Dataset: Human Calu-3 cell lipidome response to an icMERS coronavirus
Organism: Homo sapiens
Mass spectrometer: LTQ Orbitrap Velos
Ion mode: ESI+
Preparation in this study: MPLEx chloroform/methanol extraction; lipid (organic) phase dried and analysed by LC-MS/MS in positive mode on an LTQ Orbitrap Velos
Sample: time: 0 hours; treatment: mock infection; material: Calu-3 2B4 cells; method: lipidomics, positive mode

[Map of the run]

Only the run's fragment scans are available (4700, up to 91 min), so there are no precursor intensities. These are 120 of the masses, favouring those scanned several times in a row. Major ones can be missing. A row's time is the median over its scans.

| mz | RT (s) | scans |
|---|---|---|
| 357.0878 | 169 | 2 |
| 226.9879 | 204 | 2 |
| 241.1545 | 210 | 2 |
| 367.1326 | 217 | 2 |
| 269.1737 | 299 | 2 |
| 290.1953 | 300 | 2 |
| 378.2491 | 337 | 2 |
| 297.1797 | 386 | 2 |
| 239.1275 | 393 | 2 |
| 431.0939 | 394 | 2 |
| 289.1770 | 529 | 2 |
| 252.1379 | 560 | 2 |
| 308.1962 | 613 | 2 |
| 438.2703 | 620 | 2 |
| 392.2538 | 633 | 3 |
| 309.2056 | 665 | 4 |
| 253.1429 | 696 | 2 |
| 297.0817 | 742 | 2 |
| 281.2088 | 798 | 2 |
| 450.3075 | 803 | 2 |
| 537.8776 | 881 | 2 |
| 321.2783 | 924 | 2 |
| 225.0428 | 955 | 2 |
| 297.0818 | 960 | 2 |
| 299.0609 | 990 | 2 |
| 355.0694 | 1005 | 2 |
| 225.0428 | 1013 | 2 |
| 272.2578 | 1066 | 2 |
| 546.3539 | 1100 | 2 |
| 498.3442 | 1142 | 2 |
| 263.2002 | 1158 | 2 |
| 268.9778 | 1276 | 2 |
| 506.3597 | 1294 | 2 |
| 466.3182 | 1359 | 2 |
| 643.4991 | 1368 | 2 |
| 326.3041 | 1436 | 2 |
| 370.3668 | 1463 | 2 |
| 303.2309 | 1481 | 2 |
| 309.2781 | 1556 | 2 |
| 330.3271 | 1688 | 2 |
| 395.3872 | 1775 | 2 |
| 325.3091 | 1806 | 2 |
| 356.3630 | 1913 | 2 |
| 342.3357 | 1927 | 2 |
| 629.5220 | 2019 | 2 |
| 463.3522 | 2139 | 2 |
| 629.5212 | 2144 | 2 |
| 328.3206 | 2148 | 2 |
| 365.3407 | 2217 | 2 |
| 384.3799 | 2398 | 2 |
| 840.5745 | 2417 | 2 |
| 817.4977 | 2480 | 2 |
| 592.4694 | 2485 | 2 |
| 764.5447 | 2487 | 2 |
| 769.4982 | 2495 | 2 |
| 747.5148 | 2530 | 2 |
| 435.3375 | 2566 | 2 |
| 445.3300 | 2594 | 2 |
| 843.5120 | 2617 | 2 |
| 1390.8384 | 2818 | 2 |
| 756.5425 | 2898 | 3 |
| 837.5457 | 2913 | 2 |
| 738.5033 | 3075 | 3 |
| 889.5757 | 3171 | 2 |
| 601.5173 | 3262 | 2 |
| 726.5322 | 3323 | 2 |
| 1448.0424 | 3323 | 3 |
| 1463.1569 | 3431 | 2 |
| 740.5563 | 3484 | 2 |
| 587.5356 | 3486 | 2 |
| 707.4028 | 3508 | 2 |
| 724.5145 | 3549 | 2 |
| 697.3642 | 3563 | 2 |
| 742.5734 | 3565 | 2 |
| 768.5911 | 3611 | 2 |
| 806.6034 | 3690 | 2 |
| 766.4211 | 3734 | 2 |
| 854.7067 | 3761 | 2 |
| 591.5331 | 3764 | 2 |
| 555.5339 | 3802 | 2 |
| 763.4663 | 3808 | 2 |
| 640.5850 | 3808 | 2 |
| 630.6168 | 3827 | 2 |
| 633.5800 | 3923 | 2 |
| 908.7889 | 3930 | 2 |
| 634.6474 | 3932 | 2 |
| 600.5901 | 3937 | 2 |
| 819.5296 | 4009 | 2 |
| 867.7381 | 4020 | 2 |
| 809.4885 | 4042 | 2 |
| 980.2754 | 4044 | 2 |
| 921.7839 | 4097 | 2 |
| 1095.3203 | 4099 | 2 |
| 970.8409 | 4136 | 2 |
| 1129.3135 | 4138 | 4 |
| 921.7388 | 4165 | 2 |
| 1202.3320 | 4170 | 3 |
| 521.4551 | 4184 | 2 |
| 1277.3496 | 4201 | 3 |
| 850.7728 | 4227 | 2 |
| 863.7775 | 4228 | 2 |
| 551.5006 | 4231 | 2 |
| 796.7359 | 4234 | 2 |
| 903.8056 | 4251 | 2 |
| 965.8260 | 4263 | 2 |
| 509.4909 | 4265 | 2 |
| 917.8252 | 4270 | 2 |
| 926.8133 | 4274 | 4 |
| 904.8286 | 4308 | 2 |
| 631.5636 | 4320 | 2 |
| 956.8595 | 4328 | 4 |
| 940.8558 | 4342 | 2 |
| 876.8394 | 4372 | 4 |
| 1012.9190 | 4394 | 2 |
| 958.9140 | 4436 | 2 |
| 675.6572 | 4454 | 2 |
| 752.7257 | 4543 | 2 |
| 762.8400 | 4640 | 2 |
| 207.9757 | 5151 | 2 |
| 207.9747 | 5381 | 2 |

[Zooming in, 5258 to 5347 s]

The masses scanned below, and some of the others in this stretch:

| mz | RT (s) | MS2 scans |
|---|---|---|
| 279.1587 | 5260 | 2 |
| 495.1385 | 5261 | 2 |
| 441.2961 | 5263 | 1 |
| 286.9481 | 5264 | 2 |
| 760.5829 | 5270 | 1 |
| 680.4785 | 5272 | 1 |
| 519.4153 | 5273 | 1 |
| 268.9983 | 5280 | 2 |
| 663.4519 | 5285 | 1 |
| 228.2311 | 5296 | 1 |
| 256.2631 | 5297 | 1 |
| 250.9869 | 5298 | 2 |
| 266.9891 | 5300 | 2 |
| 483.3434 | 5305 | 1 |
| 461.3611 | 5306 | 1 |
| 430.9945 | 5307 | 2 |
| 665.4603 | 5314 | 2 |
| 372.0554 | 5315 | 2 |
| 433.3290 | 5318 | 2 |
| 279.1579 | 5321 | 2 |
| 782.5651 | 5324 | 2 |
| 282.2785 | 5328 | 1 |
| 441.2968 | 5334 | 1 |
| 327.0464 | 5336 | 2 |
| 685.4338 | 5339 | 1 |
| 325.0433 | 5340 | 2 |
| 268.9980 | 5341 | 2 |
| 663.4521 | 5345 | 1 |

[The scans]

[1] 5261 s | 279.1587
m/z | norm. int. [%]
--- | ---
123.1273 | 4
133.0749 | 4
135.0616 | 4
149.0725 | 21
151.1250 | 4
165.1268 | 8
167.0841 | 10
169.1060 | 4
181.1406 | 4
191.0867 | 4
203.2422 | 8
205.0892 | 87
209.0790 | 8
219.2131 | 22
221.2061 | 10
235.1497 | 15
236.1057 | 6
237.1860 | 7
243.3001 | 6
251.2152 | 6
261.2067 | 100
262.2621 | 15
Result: The ion is C16H23O4+. A better scan would help confirm this. Much of the strong signal is not assigned to this ion.

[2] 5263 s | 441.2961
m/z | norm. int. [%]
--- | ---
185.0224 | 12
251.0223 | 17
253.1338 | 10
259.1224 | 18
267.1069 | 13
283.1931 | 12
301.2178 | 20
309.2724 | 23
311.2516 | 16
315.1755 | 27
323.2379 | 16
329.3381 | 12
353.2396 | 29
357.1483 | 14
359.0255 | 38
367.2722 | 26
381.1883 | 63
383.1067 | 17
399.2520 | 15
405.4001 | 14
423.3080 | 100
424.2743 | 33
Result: Ion formula probably C26H42NaO4+. A better scan would help confirm this.

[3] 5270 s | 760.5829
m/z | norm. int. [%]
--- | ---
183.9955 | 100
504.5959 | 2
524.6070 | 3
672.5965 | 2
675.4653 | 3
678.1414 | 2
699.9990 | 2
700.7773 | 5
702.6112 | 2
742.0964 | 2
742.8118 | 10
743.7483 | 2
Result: Probably PC 34:1, C42H82NO8P, as [M+H]+.

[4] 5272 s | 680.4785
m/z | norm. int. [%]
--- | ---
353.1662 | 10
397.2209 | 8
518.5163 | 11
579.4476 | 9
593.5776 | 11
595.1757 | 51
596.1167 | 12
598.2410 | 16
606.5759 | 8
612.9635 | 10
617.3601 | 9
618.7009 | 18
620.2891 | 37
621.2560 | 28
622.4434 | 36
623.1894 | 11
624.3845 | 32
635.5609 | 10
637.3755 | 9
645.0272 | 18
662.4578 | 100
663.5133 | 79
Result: Ion formula probably C42H67NO4P+. Another ion of the same compound would help confirm this.

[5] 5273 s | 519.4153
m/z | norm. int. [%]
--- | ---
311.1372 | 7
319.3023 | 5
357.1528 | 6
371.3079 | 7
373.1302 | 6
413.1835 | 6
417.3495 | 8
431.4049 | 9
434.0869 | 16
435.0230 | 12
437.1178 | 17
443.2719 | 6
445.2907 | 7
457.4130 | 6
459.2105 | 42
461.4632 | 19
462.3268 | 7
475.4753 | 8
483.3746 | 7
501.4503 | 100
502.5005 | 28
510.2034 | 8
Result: Ion formula probably C31H55N2O4+. A better scan would help confirm this. Much of the strong signal is not assigned to this ion.

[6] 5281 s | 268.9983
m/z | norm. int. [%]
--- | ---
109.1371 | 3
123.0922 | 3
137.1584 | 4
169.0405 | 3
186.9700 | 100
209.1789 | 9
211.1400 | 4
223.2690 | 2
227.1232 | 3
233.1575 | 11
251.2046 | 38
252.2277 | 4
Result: Likely salt cluster ion: C6H9O6Na4+. A better scan would help confirm this.

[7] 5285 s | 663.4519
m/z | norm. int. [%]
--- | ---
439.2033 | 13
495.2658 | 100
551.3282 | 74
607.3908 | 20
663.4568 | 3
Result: Tentatively Tris(2,4-di-tert-butylphenyl)phosphate, CC(C)(C)c1ccc(OP(=O)(Oc2ccc(C(C)(C)C)cc2C(C)(C)C)Oc2ccc(C(C)(C)C)cc2C(C)(C)C)c(C(C)(C)C)c1 (C42H63O4P, [M+H]+).
Annotated peaks: 663.4568 C42H64O4P+ precursor; 607.3908 C38H56O4P+ (C4H8 lost); 551.3282 C34H48O4P+ (C8H16 lost); 495.2658 C30H40O4P+ (C12H24 lost); 439.2033 C26H32O4P+
Candidates for C42H63O4P [M+H]+, with the chance of each: 54% Tris(2,4-di-tert-butylphenyl)phosphate, CC(C)(C)c1ccc(OP(=O)(Oc2ccc(C(C)(C)C)cc2C(C)(C)C)Oc2ccc(C(C)(C)C)cc2C(C)(C)C)c(C(C)(C)C)c1; 4% tris(3,5-ditert-butylphenyl) phosphate, CC(C)(C)c1cc(OP(=O)(Oc2cc(C(C)(C)C)cc(C(C)(C)C)c2)Oc2cc(C(C)(C)C)cc(C(C)(C)C)c2)cc(C(C)(C)C)c1; 42% other

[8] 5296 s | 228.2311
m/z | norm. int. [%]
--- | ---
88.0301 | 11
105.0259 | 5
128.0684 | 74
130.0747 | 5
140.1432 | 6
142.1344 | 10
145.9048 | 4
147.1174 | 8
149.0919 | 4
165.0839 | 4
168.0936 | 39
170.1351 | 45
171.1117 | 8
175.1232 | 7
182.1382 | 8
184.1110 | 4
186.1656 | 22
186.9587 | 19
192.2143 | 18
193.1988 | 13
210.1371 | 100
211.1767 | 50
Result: Small ions: 140.1432 C9H18N+.

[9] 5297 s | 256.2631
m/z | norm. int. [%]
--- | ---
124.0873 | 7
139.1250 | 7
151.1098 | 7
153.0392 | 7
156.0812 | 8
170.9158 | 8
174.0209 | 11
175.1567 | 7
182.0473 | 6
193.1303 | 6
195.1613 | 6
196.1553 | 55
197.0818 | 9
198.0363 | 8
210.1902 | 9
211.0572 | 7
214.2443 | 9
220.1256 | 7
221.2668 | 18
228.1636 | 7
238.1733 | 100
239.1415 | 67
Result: Ion formula probably C16H34NO+. A better scan would help confirm this. Much of the strong signal is not assigned to this ion.

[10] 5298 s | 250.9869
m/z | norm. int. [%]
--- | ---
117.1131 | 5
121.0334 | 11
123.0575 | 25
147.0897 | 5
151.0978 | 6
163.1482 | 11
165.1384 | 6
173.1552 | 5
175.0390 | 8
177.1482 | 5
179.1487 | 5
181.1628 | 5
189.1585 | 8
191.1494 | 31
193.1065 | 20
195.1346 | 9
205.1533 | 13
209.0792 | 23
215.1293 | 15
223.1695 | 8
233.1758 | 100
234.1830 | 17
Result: Reads as inorganic or metal-containing ion. A better scan would help confirm this.

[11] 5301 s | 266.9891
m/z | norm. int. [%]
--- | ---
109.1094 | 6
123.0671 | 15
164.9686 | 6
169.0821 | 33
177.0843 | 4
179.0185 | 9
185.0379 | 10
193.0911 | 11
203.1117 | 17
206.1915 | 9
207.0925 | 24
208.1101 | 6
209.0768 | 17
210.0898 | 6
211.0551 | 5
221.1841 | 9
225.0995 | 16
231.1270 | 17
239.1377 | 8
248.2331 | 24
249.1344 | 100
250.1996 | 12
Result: Reads as inorganic or metal-containing ion. A better scan would help confirm this.

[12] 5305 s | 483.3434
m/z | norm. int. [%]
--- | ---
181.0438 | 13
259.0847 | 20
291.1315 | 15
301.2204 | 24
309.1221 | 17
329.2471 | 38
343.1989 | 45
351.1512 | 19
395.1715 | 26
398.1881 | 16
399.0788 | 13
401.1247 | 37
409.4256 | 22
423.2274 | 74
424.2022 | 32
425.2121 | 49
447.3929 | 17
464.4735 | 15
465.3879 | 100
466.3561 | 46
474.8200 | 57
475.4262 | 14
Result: The ion is C29H48NaO4+. A better scan would help confirm this.

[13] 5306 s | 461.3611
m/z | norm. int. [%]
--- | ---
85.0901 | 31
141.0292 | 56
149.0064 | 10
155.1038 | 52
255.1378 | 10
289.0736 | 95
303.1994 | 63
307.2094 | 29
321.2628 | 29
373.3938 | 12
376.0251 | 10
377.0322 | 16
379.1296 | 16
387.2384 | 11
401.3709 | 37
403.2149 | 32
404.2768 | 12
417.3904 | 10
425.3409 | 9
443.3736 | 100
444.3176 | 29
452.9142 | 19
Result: Ion formula probably C29H49O4+. A better scan would help confirm this. Much of the strong signal is not assigned to this ion.

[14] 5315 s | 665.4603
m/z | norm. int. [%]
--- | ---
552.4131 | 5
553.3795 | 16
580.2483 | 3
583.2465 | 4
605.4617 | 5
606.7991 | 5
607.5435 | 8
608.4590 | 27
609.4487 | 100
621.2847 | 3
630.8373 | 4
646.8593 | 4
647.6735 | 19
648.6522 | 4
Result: Ion formula probably C42H64O4P+. The selected precursor is its M+2 isotope peak.

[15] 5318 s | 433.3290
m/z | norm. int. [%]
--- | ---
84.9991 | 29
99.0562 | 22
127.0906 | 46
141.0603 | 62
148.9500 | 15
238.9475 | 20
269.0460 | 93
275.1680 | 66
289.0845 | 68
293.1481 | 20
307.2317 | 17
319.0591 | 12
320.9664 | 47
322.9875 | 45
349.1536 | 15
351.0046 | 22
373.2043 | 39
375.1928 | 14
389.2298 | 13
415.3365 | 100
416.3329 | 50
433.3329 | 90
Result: Ion formula probably C27H45O4+. A better scan would help confirm this. Much of the strong signal is not assigned to this ion.

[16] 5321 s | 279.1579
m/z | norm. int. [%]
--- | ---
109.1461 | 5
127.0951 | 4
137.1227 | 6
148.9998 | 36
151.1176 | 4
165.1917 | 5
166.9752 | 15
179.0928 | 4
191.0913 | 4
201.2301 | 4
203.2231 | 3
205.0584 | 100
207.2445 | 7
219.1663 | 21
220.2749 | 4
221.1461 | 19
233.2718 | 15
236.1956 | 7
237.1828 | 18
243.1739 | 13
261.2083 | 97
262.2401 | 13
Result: Ion formula probably C16H23O4+. A better scan would help confirm this. Much of the strong signal is not assigned to this ion.

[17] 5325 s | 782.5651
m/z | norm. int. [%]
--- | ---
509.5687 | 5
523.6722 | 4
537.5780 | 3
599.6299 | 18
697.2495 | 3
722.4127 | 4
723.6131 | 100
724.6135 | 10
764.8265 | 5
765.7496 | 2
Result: The ion is C42H82NNaO8P+. A better scan would help confirm this. Much of the strong signal is not assigned to this ion.

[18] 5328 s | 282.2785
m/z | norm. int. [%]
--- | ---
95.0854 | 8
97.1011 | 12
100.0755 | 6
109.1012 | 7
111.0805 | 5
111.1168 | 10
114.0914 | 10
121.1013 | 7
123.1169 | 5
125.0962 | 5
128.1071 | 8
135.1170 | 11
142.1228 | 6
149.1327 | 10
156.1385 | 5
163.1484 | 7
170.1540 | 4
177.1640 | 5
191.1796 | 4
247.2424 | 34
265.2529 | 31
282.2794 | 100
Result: A weak lead: FA 18:1 amide, C18H35NO, [M+H]+.
Annotated peaks: 282.2794 C18H36NO+ precursor; 265.2529 C18H33O+ (NH3 lost); 247.2424 C18H31+ (H2O + NH3 lost); 170.1540 C10H20NO+ (C8H16 lost); 156.1385 C9H18NO+ (C9H18 lost); 149.1327 C11H17+; 142.1228 C8H16NO+ (C10H20 lost); 135.1170 C10H15+; 128.1071 C7H14NO+ (C11H22 lost); 125.0962 C8H13O+ (C10H23N lost); 123.1169 C9H15+ (C9H21NO lost); 121.1013 C9H13+; 114.0914 C6H12NO+ (C12H24 lost); 111.1168 C8H15+ (C10H21NO lost); 111.0805 C7H11O+ (C11H25N lost); 109.1012 C8H13+ (C10H23NO lost); 100.0755 C5H10NO+ (C13H26 lost); 97.1011 C7H13+ (C11H23NO lost); 95.0854 C7H11+ (C11H25NO lost)

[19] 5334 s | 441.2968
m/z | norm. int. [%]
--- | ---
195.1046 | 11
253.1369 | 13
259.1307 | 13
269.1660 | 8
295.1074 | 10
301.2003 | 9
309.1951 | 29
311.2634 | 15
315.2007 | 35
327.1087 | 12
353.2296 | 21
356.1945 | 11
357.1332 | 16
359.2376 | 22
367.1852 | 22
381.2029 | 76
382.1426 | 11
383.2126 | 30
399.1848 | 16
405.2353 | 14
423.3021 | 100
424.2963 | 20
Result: Ion formula probably C28H41O4+. A better scan would help confirm this.

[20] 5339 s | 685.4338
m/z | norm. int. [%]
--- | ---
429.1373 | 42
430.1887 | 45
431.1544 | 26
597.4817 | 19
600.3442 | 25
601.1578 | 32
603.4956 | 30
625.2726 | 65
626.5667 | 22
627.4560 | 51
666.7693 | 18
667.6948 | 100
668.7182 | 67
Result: The ion is C42H63NaO4P+. Another ion of the same compound would help confirm this.

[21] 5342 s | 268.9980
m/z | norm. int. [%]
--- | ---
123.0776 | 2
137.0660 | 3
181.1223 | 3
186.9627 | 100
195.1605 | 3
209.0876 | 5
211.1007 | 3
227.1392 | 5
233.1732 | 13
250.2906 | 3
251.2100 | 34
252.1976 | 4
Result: Likely salt cluster ion: C6H9O6Na4+. A better scan would help confirm this.

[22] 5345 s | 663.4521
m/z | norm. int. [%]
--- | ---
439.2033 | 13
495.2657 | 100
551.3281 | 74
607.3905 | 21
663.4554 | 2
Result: Tentatively Tris(2,4-di-tert-butylphenyl)phosphate, CC(C)(C)c1ccc(OP(=O)(Oc2ccc(C(C)(C)C)cc2C(C)(C)C)Oc2ccc(C(C)(C)C)cc2C(C)(C)C)c(C(C)(C)C)c1 (C42H63O4P, [M+H]+). Class: Organic phosphoric acids and derivatives.
Annotated peaks: 663.4554 C42H64O4P+ precursor; 607.3905 C38H56O4P+ (C4H8 lost); 551.3281 C34H48O4P+ (C8H16 lost); 495.2657 C30H40O4P+ (C12H24 lost); 439.2033 C26H32O4P+
Candidates for C42H63O4P [M+H]+, with the chance of each: 54% Tris(2,4-di-tert-butylphenyl)phosphate, CC(C)(C)c1ccc(OP(=O)(Oc2ccc(C(C)(C)C)cc2C(C)(C)C)Oc2ccc(C(C)(C)C)cc2C(C)(C)C)c(C(C)(C)C)c1; 4% tris(3,5-ditert-butylphenyl) phosphate, CC(C)(C)c1cc(OP(=O)(Oc2cc(C(C)(C)C)cc(C(C)(C)C)c2)Oc2cc(C(C)(C)C)cc(C(C)(C)C)c2)cc(C(C)(C)C)c1; 42% other

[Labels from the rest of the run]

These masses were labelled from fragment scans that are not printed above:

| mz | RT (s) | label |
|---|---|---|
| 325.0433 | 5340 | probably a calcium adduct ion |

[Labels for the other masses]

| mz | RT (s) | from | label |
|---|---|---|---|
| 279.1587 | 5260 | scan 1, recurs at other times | probably C16H23O4+ (the spectrum may be mixed) (perhaps background, or a peak's tail) |
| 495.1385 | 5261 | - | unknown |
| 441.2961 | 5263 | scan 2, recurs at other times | tentatively C26H42NaO4+ (perhaps background, or a peak's tail) |
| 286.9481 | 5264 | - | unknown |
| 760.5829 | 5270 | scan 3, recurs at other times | likely PC 34:1, C42H82NO8P [M+H]+ (perhaps background, or a peak's tail) |
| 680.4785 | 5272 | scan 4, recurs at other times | tentatively C42H67NO4P+ (perhaps background, or a peak's tail) |
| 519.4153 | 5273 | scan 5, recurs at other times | tentatively C31H55N2O4+ (the spectrum may be mixed) (perhaps background, or a peak's tail) |
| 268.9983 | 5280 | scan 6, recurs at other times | probably a salt cluster ion (perhaps background, or a peak's tail) |
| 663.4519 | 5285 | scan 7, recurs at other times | tentatively Tris(2,4-di-tert-butylphenyl)phosphate, C42H63O4P [M+H]+, usually a lab contaminant (perhaps background, or a peak's tail) |
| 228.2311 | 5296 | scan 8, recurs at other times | unknown (perhaps background, or a peak's tail) |
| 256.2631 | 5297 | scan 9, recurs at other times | tentatively C16H34NO+ (the spectrum may be mixed) (perhaps background, or a peak's tail) |
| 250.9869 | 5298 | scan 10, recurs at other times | probably an inorganic or metal-containing ion (perhaps background, or a peak's tail) |
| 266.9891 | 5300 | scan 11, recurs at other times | probably an inorganic or metal-containing ion (perhaps background, or a peak's tail) |
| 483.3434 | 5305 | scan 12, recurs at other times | probably C29H48NaO4+ (perhaps background, or a peak's tail) |
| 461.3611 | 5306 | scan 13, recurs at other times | tentatively C29H49O4+ (the spectrum may be mixed) (perhaps background, or a peak's tail) |
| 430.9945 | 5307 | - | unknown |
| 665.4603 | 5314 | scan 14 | perhaps an isotope peak of C42H64O4P+ |
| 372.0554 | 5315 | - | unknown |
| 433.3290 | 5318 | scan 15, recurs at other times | tentatively C27H45O4+ (the spectrum may be mixed) (perhaps background, or a peak's tail) |
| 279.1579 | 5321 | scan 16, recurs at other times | tentatively C16H23O4+ (the spectrum may be mixed) (perhaps background, or a peak's tail) |
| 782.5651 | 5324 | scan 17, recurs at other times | probably C42H82NNaO8P+ (the spectrum may be mixed) (perhaps background, or a peak's tail) |
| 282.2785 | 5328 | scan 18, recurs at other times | tentatively FA 18:1 amide, C18H35NO [M+H]+, usually a lab contaminant (perhaps background, or a peak's tail) |
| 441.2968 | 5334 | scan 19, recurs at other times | tentatively C28H41O4+ (perhaps background, or a peak's tail) |
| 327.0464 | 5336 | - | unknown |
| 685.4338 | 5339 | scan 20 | probably C42H63NaO4P+ |
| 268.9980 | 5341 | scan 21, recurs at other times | probably a salt cluster ion (perhaps background, or a peak's tail) |
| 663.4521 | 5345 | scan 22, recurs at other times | tentatively Tris(2,4-di-tert-butylphenyl)phosphate, C42H63O4P [M+H]+, usually a lab contaminant (perhaps background, or a peak's tail) |